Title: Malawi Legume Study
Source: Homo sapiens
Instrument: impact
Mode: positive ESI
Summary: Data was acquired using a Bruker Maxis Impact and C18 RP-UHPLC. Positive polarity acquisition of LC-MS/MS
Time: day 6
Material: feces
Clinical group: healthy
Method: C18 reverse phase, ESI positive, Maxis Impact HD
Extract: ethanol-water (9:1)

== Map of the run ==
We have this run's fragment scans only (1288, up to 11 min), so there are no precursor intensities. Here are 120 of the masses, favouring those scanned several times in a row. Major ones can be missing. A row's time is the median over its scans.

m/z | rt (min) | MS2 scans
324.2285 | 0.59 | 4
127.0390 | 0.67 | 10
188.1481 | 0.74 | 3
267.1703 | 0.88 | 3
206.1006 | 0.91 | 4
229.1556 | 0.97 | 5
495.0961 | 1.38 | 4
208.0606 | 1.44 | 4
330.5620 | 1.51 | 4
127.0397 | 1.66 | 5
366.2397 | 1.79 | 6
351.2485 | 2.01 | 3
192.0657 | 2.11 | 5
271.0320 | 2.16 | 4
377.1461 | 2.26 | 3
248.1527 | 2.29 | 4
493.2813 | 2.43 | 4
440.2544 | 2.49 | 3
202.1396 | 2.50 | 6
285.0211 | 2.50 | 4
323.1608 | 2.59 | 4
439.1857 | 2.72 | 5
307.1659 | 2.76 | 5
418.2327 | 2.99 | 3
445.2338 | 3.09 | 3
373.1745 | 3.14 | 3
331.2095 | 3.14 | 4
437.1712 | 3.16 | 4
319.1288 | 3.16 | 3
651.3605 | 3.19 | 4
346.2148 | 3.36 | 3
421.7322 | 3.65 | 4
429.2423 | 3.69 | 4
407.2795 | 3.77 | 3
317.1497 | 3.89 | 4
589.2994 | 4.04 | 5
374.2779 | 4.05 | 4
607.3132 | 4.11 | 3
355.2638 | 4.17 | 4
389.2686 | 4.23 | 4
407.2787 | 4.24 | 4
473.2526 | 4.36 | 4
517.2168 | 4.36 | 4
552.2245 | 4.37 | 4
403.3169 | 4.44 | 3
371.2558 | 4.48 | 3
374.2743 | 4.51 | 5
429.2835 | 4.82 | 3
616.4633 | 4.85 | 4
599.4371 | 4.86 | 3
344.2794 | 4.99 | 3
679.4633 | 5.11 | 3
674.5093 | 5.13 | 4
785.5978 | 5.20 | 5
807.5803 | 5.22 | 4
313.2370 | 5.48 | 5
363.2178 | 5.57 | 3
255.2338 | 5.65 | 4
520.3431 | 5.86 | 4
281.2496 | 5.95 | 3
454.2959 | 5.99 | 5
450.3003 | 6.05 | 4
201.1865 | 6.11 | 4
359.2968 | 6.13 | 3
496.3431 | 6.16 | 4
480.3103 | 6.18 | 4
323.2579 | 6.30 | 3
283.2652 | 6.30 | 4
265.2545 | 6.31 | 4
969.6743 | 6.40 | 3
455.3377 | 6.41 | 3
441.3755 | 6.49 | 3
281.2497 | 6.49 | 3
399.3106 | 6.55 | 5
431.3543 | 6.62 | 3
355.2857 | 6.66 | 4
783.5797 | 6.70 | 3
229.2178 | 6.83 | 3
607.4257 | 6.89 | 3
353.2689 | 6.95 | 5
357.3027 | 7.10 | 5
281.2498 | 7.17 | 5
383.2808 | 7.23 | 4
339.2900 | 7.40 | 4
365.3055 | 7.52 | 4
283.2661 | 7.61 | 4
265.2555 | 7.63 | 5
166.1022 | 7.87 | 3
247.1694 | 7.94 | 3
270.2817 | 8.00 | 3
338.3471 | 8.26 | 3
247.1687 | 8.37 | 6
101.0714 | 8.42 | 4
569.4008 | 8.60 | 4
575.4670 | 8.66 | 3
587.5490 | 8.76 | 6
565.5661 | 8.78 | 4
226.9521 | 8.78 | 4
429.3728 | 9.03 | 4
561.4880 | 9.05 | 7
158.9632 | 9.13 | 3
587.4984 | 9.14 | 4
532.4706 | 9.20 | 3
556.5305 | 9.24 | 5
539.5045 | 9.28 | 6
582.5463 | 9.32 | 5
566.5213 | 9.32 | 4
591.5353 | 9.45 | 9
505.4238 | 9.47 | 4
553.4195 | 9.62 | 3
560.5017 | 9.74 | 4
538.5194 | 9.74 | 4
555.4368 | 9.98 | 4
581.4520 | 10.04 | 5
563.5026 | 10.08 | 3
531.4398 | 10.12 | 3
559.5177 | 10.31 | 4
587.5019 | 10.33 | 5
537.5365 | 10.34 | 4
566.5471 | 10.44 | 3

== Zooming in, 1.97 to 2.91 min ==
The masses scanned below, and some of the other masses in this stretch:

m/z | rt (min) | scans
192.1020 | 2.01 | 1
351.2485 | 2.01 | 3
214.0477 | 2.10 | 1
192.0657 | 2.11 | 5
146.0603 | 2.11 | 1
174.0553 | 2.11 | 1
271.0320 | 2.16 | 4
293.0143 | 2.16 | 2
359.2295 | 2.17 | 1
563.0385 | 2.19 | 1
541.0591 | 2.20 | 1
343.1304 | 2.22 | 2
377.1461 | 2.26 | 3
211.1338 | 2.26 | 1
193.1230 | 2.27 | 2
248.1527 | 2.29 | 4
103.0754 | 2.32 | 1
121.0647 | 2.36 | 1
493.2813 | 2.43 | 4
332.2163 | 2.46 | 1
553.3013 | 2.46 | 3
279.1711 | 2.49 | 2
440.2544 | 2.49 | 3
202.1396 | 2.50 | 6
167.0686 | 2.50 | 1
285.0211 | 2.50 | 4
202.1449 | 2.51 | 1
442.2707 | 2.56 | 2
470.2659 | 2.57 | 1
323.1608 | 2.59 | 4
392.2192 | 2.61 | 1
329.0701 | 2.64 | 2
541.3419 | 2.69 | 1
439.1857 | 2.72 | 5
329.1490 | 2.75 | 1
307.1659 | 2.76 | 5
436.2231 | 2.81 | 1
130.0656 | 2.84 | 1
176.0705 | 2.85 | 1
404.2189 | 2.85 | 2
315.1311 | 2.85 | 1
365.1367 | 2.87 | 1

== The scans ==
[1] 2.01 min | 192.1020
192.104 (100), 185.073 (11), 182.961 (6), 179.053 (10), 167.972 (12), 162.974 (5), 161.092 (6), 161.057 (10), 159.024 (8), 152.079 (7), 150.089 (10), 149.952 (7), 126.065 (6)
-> Composition C11H14NO2+; not identified further. This scan alone may not settle the call.

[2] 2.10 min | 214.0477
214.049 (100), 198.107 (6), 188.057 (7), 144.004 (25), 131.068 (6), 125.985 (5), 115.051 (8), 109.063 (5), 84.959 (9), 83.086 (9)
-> Tentative composition C10H9NNaO3+. Another ion of the same compound would help confirm this.

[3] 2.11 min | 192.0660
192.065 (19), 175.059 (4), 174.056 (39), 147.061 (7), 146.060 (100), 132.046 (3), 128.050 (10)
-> [M+H]+ of C10H9NO3, probably (2-oxo-2,3-dihydro-1H-indol-3-yl)acetic acid, O=C(O)CC1C(O)=Nc2ccccc21. Estimated probability 0.78. Likely class: Indoles and derivatives.
Possible structures for C10H9NO3 [M+H]+ (probability): (2-oxo-2,3-dihydro-1H-indol-3-yl)acetic acid, O=C(O)CC1C(O)=Nc2ccccc21: 78%; 4-hydroxy-1,2-dihydroquinoline-2-carboxylic acid, O=C(O)C1C=C(O)c2ccccc2N1: 3%; something else: 19%
Annotated peaks: 192.065 = C10H10NO3+ (precursor); 174.056 = C10H8NO2+ loss of H2O; 146.060 = C9H8NO+ loss of CH2O2; 128.050 = C9H6N+ loss of CH2O2 + H2O

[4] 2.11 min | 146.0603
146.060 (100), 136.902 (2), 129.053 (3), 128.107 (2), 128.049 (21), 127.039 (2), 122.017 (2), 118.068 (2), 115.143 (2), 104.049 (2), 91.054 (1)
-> Composition C9H8NO+; not identified further. Possibly formed in the source. Estimated probability 1.00.
Annotated peaks: 146.060 = C9H8NO+ (precursor); 128.049 = C9H6N+ loss of H2O; 104.049 = C7H6N+ loss of C2H2O; 91.054 = C7H7+ loss of C2HNO

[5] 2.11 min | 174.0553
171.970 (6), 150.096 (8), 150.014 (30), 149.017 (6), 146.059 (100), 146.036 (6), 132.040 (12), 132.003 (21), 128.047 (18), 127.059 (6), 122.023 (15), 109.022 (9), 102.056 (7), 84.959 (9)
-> Elutes with scan 3, and together they fit one molecule, C10H9NO3, as [M+H]+ there and [M+H-H2O]+ here. The ion is then C10H8NO2+.
Possible structures (probability): (2-oxo-2,3-dihydro-1H-indol-3-yl)acetic acid, O=C(O)CC1C(O)=Nc2ccccc21 as [M+H-H2O]+: 9%; N-Phenylmaleimide, O=C1C=CC(=O)N1c1ccccc1 as [M+H]+: 4%; something else: 87%
Annotated peaks: 146.059 = C9H8NO+ loss of CO; 122.023 = C6H4NO2+ loss of C4H4

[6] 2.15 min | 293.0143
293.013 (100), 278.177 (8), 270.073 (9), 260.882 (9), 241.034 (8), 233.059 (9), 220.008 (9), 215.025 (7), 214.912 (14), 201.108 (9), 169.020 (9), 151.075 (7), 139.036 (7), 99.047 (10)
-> Tentative composition C9H10N4NaO2S2+. This scan alone may not settle the call.

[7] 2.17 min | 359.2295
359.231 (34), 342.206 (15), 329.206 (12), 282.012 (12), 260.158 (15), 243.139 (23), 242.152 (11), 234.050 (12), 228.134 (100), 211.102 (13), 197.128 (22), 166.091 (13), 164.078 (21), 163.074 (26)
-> Tentative composition C16H31N4O5+. This scan alone may not settle the call. Estimated probability 0.79.
Possible structures for C16H30N4O5 [M+H]+ (probability): Val-Gln-Leu, CC(C)CC(NC(=O)C(CCC(N)=O)NC(=O)C(N)C(C)C)C(=O)O: 14%; Val-Gln-Ile, CCC(C)C(NC(=O)C(CCC(N)=O)NC(=O)C(N)C(C)C)C(=O)O: 14%; something else: 72%
Annotated peaks: 359.231 = C16H31N4O5+ (precursor); 342.206 = C16H28N3O5+ loss of NH3; 242.152 = C11H20N3O3+ loss of C5H11NO2; 228.134 = C10H18N3O3+ loss of C6H13NO2; 211.102 = C5H15N4O5+ loss of C11H16

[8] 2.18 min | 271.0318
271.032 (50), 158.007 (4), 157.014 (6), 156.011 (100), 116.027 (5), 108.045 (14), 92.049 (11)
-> sulfamethizole, Cc1nnc(NS(=O)(=O)c2ccc(N)cc2)s1; C9H10N4O2S2, [M+H]+. No standard was run. Estimated probability 0.94. Likely class: Benzene and substituted derivatives.
Possible structures for C9H10N4O2S2 [M+H]+ (probability): sulfamethizole, Cc1nnc(NS(=O)(=O)c2ccc(N)cc2)s1: 94%; something else: 6%
Annotated peaks: 271.032 = C9H11N4O2S2+ (precursor); 156.011 = C6H6NO2S+ loss of C3H5N3S; 108.045 = C6H6NO+ loss of C3H5N3OS2; 92.049 = C6H6N+ loss of C3H5N3O2S2

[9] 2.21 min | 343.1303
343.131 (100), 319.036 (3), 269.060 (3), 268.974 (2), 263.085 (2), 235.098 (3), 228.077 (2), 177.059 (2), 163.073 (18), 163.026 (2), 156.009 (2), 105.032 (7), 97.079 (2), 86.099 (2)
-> C18H19N2O5+; most likely C18H18N2O5 as [M+H]+. No structure assigned. This scan alone may not settle the call. Estimated probability 0.72.
Annotated peaks: 343.131 = C18H19N2O5+ (precursor); 269.060 = C14H9N2O4+ loss of C4H10O; 263.085 = C16H11N2O2+; 235.098 = C13H15O4+ loss of C5H4N2O; 163.073 = C5H11N2O4+ loss of C13H8O; 105.032 = C2H5N2O3+; 86.099 = C5H12N+

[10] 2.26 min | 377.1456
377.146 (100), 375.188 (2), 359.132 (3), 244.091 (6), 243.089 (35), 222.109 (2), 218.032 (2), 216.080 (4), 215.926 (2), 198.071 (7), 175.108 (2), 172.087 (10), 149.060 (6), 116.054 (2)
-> [M+H]+ of C17H20N4O6, probably Riboflavin, Cc1cc2nc3c(=O)[nH]c(=O)nc-3n(CC(O)C(O)C(O)CO)c2cc1C. Estimated probability 0.89. Likely class: Pteridines and derivatives.
Possible structures for C17H20N4O6 [M+H]+ (probability): Riboflavin, Cc1cc2nc3c(=O)[nH]c(=O)nc-3n(CC(O)C(O)C(O)CO)c2cc1C: 89%; something else: 11%
Annotated peaks: 377.146 = C17H21N4O6+ (precursor); 222.109 = C7H16N3O5+ loss of C10H5NO; 175.108 = C7H15N2O3+; 172.087 = C10H10N3+; 149.060 = C9H9O2+

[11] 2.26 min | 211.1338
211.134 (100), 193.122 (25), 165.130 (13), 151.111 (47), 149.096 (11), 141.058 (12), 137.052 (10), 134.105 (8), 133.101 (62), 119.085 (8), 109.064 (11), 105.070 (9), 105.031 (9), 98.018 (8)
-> Composition C12H19O3+; not identified further. Estimated probability 1.00.
Possible structures for C12H18O3 [M+H]+ (probability): Jasmonic acid, CCC=CCC1C(=O)CCC1CC(=O)O: 11%; Botryosphaerinone, CCC=CCC1CC(=O)CC1CC(=O)O: 5%; CCC=CCC1=C(O)CCC1CC(=O)O: 5%; 2-(3-oxo-2-pent-4-enylcyclopentyl)acetic acid, C=CCCCC1C(=O)CCC1CC(=O)O: 5%; something else: 74%
Annotated peaks: 211.134 = C12H19O3+ (precursor); 193.122 = C12H17O2+ loss of H2O; 165.130 = C11H17O+ loss of CH2O2; 151.111 = C10H15O+ loss of C2H4O2; 149.096 = C10H13O+ loss of C2H6O2; 133.101 = C10H13+ loss of C2H6O3; 119.085 = C9H11+ loss of C3H8O3; 109.064 = C7H9O+ loss of C5H10O2; 105.070 = C8H9+ loss of C4H10O3

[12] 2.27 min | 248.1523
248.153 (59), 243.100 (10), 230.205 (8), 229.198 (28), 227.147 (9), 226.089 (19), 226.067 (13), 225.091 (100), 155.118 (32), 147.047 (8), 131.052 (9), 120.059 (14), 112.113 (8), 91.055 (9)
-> Tentative composition C11H22NO5+. This scan alone may not settle the call. Some main peaks are unassigned, so the spectrum may be mixed.

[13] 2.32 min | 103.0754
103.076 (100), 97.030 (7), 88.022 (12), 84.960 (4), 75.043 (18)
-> C5H11O2+; most likely C5H10O2 as [M+H]+. No structure assigned.

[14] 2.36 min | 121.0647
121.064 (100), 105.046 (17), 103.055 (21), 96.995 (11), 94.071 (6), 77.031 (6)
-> Tentative composition C8H9O+.

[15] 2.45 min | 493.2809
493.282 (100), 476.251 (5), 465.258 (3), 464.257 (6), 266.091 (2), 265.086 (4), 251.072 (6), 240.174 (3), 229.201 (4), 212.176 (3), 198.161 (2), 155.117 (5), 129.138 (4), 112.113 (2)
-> [M+H]+ of C28H36N4O4; a weak lead is O=C1C2c3cc(ccc3OC2c2ccc(O)cc2)C2CC(O)=NCCCN1CCCCNCCCN2 or something close to it. Estimated probability 0.51.
Possible structures for C28H36N4O4 [M+H]+ (probability): O=C1C2c3cc(ccc3OC2c2ccc(O)cc2)C2CC(O)=NCCCN1CCCCNCCCN2: 42%; O=C1CC2NCCCNCCCCN(CCCN1)C(=O)C1c3c(cccc32)OC1c1ccc(O)cc1: 13%; O=C1CC2NCCCNCCCCN(CCCN1)C(=O)C=Cc1ccc(O)c(c1)Oc1ccc2cc1: 6%; something else: 39%
Annotated peaks: 493.282 = C28H37N4O4+ (precursor); 464.257 = C27H34N3O4+ loss of CH3N; 265.086 = C17H13O3+; 251.072 = C16H11O3+; 212.176 = C11H22N3O+; 198.161 = C10H20N3O+; 155.117 = C8H15N2O+; 129.138 = C7H17N2+; 112.113 = C7H14N+

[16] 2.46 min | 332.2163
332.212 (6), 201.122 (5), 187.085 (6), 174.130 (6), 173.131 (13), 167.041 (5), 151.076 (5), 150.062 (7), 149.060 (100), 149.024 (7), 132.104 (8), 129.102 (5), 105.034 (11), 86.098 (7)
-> C15H30N3O5+; most likely C15H29N3O5 as [M+H]+. No structure assigned. This scan alone may not settle the call. Estimated probability 0.87.
Possible structures for C15H29N3O5 [M+H]+ (probability): Ser-Leu-Leu, CC(C)CC(NC(=O)C(CC(C)C)NC(=O)C(N)CO)C(=O)O: 12%; Ser-Ile-Leu, CCC(C)C(NC(=O)C(N)CO)C(=O)NC(CC(C)C)C(=O)O: 4%; Ser-Leu-Ile, CCC(C)C(NC(=O)C(CC(C)C)NC(=O)C(N)CO)C(=O)O: 3%; Ser-Ile-Ile, CCC(C)C(NC(=O)C(NC(=O)C(N)CO)C(C)CC)C(=O)O: 3%; something else: 78%
Annotated peaks: 201.122 = C9H17N2O3+ loss of C6H13NO2; 174.130 = C12H16N+; 173.131 = C8H17N2O2+ loss of C7H13NO3; 151.076 = C9H11O2+; 149.060 = C9H9O2+; 149.024 = C8H5O3+; 132.104 = C6H14NO2+; 129.102 = C6H13N2O+; 105.034 = C7H5O+; 86.098 = C5H12N+

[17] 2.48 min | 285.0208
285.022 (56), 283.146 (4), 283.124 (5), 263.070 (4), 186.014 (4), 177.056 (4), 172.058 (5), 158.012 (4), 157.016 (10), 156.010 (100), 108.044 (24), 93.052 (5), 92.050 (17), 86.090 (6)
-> [M+H]+ of C10H9ClN4O2S, probably Sulfachloropyridazine, Nc1ccc(S(=O)(=O)Nc2ccc(Cl)nn2)cc1. Estimated probability 0.84. Likely class: Benzene and substituted derivatives.
Possible structures for C10H9ClN4O2S [M+H]+ (probability): Sulfachloropyridazine, Nc1ccc(S(=O)(=O)Nc2ccc(Cl)nn2)cc1: 84%; Sulfaclozine, Nc1ccc(S(=O)(=O)Nc2cncc(Cl)n2)cc1: 4%; something else: 12%
Annotated peaks: 285.022 = C10H10ClN4O2S+ (precursor); 108.044 = C6H6NO+ loss of C4H4ClN3OS; 92.050 = C6H6N+ loss of C4H4ClN3O2S

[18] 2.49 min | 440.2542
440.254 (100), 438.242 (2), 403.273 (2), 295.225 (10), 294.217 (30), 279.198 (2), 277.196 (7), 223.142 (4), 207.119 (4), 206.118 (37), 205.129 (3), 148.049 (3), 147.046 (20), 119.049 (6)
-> C25H34N3O4+; most likely C25H33N3O4 as [M+H]+. No structure assigned. Estimated probability 0.95. Likely class: Cinnamic acids and derivatives.
Possible structures for C25H33N3O4 [M+H]+ (probability): NCCCCN(CCCNC(=O)CCc1ccc(O)cc1)C(=O)C=Cc1ccc(O)cc1 (in silico): 13%; O=C(C=Cc1ccc(O)cc1)NCCCCNCCCNC(=O)CCc1ccc(O)cc1 (in silico): 9%; something else: 78%
Annotated peaks: 440.254 = C25H34N3O4+ (precursor); 294.217 = C16H28N3O2+ loss of C9H6O2; 206.118 = C12H16NO2+; 147.046 = C9H7O2+; 119.049 = C8H7O+

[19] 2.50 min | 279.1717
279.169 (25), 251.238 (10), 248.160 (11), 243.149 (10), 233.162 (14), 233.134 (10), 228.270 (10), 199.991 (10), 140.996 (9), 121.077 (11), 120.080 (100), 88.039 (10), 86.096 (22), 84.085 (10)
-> C15H23N2O3+; most likely C15H22N2O3 as [M+H]+. No structure assigned. Estimated probability 0.74. Likely class: Carboxylic acids and derivatives.
Annotated peaks: 279.169 = C15H23N2O3+ (precursor); 243.149 = C15H19N2O+ loss of 2 H2O; 121.077 = C7H9N2+ loss of C8H14O3; 120.080 = C8H10N+ loss of C7H13NO3; 88.039 = C3H6NO2+ loss of C12H17NO; 86.096 = C5H12N+ loss of C10H11NO3

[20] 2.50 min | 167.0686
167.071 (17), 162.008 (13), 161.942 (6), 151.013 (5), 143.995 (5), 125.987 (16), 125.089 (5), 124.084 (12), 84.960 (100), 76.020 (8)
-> Tentative composition C9H11O3+. Some main peaks are unassigned, so the spectrum may be mixed.

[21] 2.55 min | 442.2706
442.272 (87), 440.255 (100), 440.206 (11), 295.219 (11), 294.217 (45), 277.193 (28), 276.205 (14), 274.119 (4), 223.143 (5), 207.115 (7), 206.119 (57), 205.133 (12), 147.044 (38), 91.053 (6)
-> Tentative composition C25H36N3O4+. This scan alone may not settle the call. Estimated probability 0.77.
Annotated peaks: 442.272 = C25H36N3O4+ (precursor); 294.217 = C16H28N3O2+ loss of C9H8O2; 277.193 = C16H25N2O2+ loss of C9H11NO2; 274.119 = C14H16N3O3+ loss of C11H20O; 223.143 = C12H19N2O2+; 207.115 = C11H15N2O2+; 206.119 = C12H16NO2+; 205.133 = C12H17N2O+; 147.044 = C9H7O2+; 91.053 = C7H7+

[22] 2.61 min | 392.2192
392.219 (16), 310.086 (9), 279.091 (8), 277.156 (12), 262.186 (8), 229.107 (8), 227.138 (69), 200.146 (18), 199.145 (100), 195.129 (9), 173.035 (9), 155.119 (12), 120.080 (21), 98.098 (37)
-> C20H30N3O5+; most likely C20H29N3O5 as [M+H]+. No structure assigned. This scan alone may not settle the call. Estimated probability 0.75.
Annotated peaks: 392.219 = C20H30N3O5+ (precursor); 277.156 = C15H21N2O3+ loss of C5H9NO2; 229.107 = C11H17O5+ loss of C9H13N3; 227.138 = C11H19N2O3+ loss of C9H11NO2; 199.145 = C10H19N2O2+ loss of C10H11NO3; 173.035 = C9H5N2O2+; 155.119 = C8H15N2O+; 120.080 = C8H10N+; 98.098 = C6H12N+

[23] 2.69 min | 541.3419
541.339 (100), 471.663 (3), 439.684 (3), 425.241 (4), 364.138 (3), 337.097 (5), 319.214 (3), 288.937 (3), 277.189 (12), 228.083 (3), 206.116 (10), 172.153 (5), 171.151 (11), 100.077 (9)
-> Tentative composition C30H45N4O5+. This scan alone may not settle the call. Estimated probability 0.75.
Annotated peaks: 541.339 = C30H45N4O5+ (precursor); 425.241 = C25H33N2O4+ loss of C5H12N2O; 319.214 = C17H27N4O2+; 277.189 = C11H25N4O4+; 228.083 = C17H10N+; 171.151 = C9H19N2O+; 100.077 = C5H10NO+

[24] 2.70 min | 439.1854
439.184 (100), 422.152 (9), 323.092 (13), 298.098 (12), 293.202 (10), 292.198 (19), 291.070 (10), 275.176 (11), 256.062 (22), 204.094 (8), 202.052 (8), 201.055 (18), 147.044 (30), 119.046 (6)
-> C24H27N2O6+; most likely C24H26N2O6 as [M+H]+. No structure assigned. This scan alone may not settle the call. Estimated probability 0.70.
Annotated peaks: 323.092 = C19H15O5+ loss of C5H12N2O; 293.202 = C20H25N2+ loss of C4H2O6; 275.176 = C16H23N2O2+ loss of C8H4O4; 256.062 = C14H10NO4+ loss of C10H17NO2; 202.052 = C11H8NO3+; 201.055 = C12H9O3+; 147.044 = C9H7O2+; 119.046 = C3H7N2O3+

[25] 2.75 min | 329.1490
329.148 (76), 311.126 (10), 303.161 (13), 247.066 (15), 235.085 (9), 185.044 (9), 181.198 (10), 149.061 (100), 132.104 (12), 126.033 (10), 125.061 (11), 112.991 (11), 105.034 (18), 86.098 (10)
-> Tentative composition C18H21N2O4+. This scan alone may not settle the call. Estimated probability 0.53.
Annotated peaks: 329.148 = C18H21N2O4+ (precursor); 149.061 = C9H9O2+ loss of C9H12N2O2; 132.104 = C6H14NO2+ loss of C12H7NO2; 125.061 = C7H9O2+; 105.034 = C7H5O+; 86.098 = C5H12N+

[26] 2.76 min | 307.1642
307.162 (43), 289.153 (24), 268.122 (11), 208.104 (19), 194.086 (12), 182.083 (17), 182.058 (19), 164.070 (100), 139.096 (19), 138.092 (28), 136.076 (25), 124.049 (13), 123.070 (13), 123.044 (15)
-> Tentative composition C16H23N2O4+. This scan alone may not settle the call. Estimated probability 0.72.
Annotated peaks: 289.153 = C16H21N2O3+ loss of H2O; 182.083 = C9H12NO3+ loss of C7H11NO; 164.070 = C9H10NO2+ loss of C7H13NO2; 138.092 = C8H12NO+ loss of C8H11NO3; 136.076 = C8H10NO+ loss of C8H13NO3; 123.044 = C7H7O2+ loss of C9H16N2O2

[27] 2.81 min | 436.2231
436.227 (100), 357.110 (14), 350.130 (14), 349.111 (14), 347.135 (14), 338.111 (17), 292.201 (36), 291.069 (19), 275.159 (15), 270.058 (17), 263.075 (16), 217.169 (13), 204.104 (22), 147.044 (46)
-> Composition C25H30N3O4+; not identified further. This scan alone may not settle the call. Estimated probability 0.91.
Annotated peaks: 436.227 = C25H30N3O4+ (precursor); 338.111 = C18H16N3O4+ loss of C7H14; 291.069 = C18H11O4+ loss of C7H19N3; 204.104 = C12H14NO2+; 147.044 = C9H7O2+

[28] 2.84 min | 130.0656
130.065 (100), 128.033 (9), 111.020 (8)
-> Tentative composition C9H8N+. This scan alone may not settle the call.

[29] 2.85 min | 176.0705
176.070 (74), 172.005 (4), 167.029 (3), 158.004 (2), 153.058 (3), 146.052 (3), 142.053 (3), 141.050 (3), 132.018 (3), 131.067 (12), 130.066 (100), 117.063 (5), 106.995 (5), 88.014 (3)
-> Tentative composition C10H10NO2+. This scan alone may not settle the call. Estimated probability 0.74.
Possible structures for C10H9NO2 [M+H]+ (probability): Indole-3-acetic acid, O=C(O)Cc1c[nH]c2ccccc12: 45%; something else: 55%
Annotated peaks: 176.070 = C10H10NO2+ (precursor); 130.066 = C9H8N+ loss of CH2O2

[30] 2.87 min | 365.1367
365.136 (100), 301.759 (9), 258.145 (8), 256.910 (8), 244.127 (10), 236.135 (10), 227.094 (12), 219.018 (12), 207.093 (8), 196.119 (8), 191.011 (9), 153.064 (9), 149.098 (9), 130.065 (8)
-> Composition C20H22NaO5+; not identified further. Another ion of the same compound would help confirm this.

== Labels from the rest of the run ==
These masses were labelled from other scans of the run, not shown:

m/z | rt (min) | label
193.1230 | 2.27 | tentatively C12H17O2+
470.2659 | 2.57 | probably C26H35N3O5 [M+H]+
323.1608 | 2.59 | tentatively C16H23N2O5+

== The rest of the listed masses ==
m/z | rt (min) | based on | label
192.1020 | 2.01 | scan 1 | probably C11H14NO2+
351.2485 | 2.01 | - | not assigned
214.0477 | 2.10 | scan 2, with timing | probably [M+Na]+ of the molecule that gives 192.0657 (likely (2-oxo-2,3-dihydro-1H-indol-3-yl)acetic acid)
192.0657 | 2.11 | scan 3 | likely (2-oxo-2,3-dihydro-1H-indol-3-yl)acetic acid, C10H9NO3 [M+H]+
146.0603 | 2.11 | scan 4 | C9H8NO+
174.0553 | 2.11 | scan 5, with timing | probably [M+H-H2O]+ of the molecule that gives 192.0657 (likely (2-oxo-2,3-dihydro-1H-indol-3-yl)acetic acid)
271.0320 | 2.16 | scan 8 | sulfamethizole, C9H10N4O2S2 [M+H]+, often an added standard
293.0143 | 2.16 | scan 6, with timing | probably [M+Na]+ of the molecule that gives 271.0320 (sulfamethizole), often an added standard
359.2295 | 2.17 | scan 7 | tentatively C16H31N4O5+
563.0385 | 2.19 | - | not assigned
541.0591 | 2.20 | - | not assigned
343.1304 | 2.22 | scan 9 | probably C18H18N2O5 [M+H]+
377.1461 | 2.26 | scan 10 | likely Riboflavin, C17H20N4O6 [M+H]+
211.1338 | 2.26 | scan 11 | C12H19O3+
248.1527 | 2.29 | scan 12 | tentatively C11H22NO5+ (the spectrum may be mixed)
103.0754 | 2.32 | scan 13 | probably C5H10O2 [M+H]+
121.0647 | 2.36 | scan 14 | tentatively C8H9O+
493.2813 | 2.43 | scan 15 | tentatively O=C1C2c3cc(ccc3OC2c2ccc(O)cc2)C2CC(O)=NCCCN1CCCCNCCCN2 or an isomer, C28H36N4O4 [M+H]+
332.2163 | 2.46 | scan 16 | probably C15H29N3O5 [M+H]+
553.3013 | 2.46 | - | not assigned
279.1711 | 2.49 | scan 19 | probably C15H22N2O3 [M+H]+
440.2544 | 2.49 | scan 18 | probably C25H33N3O4 [M+H]+
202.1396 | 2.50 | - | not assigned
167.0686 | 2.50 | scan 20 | tentatively C9H11O3+ (the spectrum may be mixed)
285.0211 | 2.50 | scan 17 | likely Sulfachloropyridazine, C10H9ClN4O2S [M+H]+, often an added standard
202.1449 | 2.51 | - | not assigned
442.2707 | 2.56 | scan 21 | tentatively C25H36N3O4+
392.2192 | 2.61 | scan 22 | probably C20H29N3O5 [M+H]+
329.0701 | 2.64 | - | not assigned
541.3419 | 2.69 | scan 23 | tentatively C30H45N4O5+
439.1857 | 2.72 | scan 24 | probably C24H26N2O6 [M+H]+
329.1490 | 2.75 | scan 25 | tentatively C18H21N2O4+
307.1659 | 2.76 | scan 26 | tentatively C16H23N2O4+
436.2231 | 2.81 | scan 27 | probably C25H30N3O4+
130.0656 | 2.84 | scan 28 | tentatively C9H8N+
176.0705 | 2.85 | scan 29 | tentatively C10H10NO2+
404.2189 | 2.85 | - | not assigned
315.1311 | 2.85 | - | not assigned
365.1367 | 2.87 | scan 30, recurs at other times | probably C20H22NaO5+ (perhaps background, or a peak's tail)

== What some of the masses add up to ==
- At 2.11 min, 3 masses probably come from one molecule, likely (2-oxo-2,3-dihydro-1H-indol-3-yl)acetic acid (C10H9NO3): 192.0657 [M+H]+, 214.0477 [M+Na]+ and 174.0553 [M+H-H2O]+.
- At 2.16 min, 2 masses probably come from one molecule, sulfamethizole (C9H10N4O2S2), often an added standard: 271.0320 [M+H]+ and 293.0143 [M+Na]+.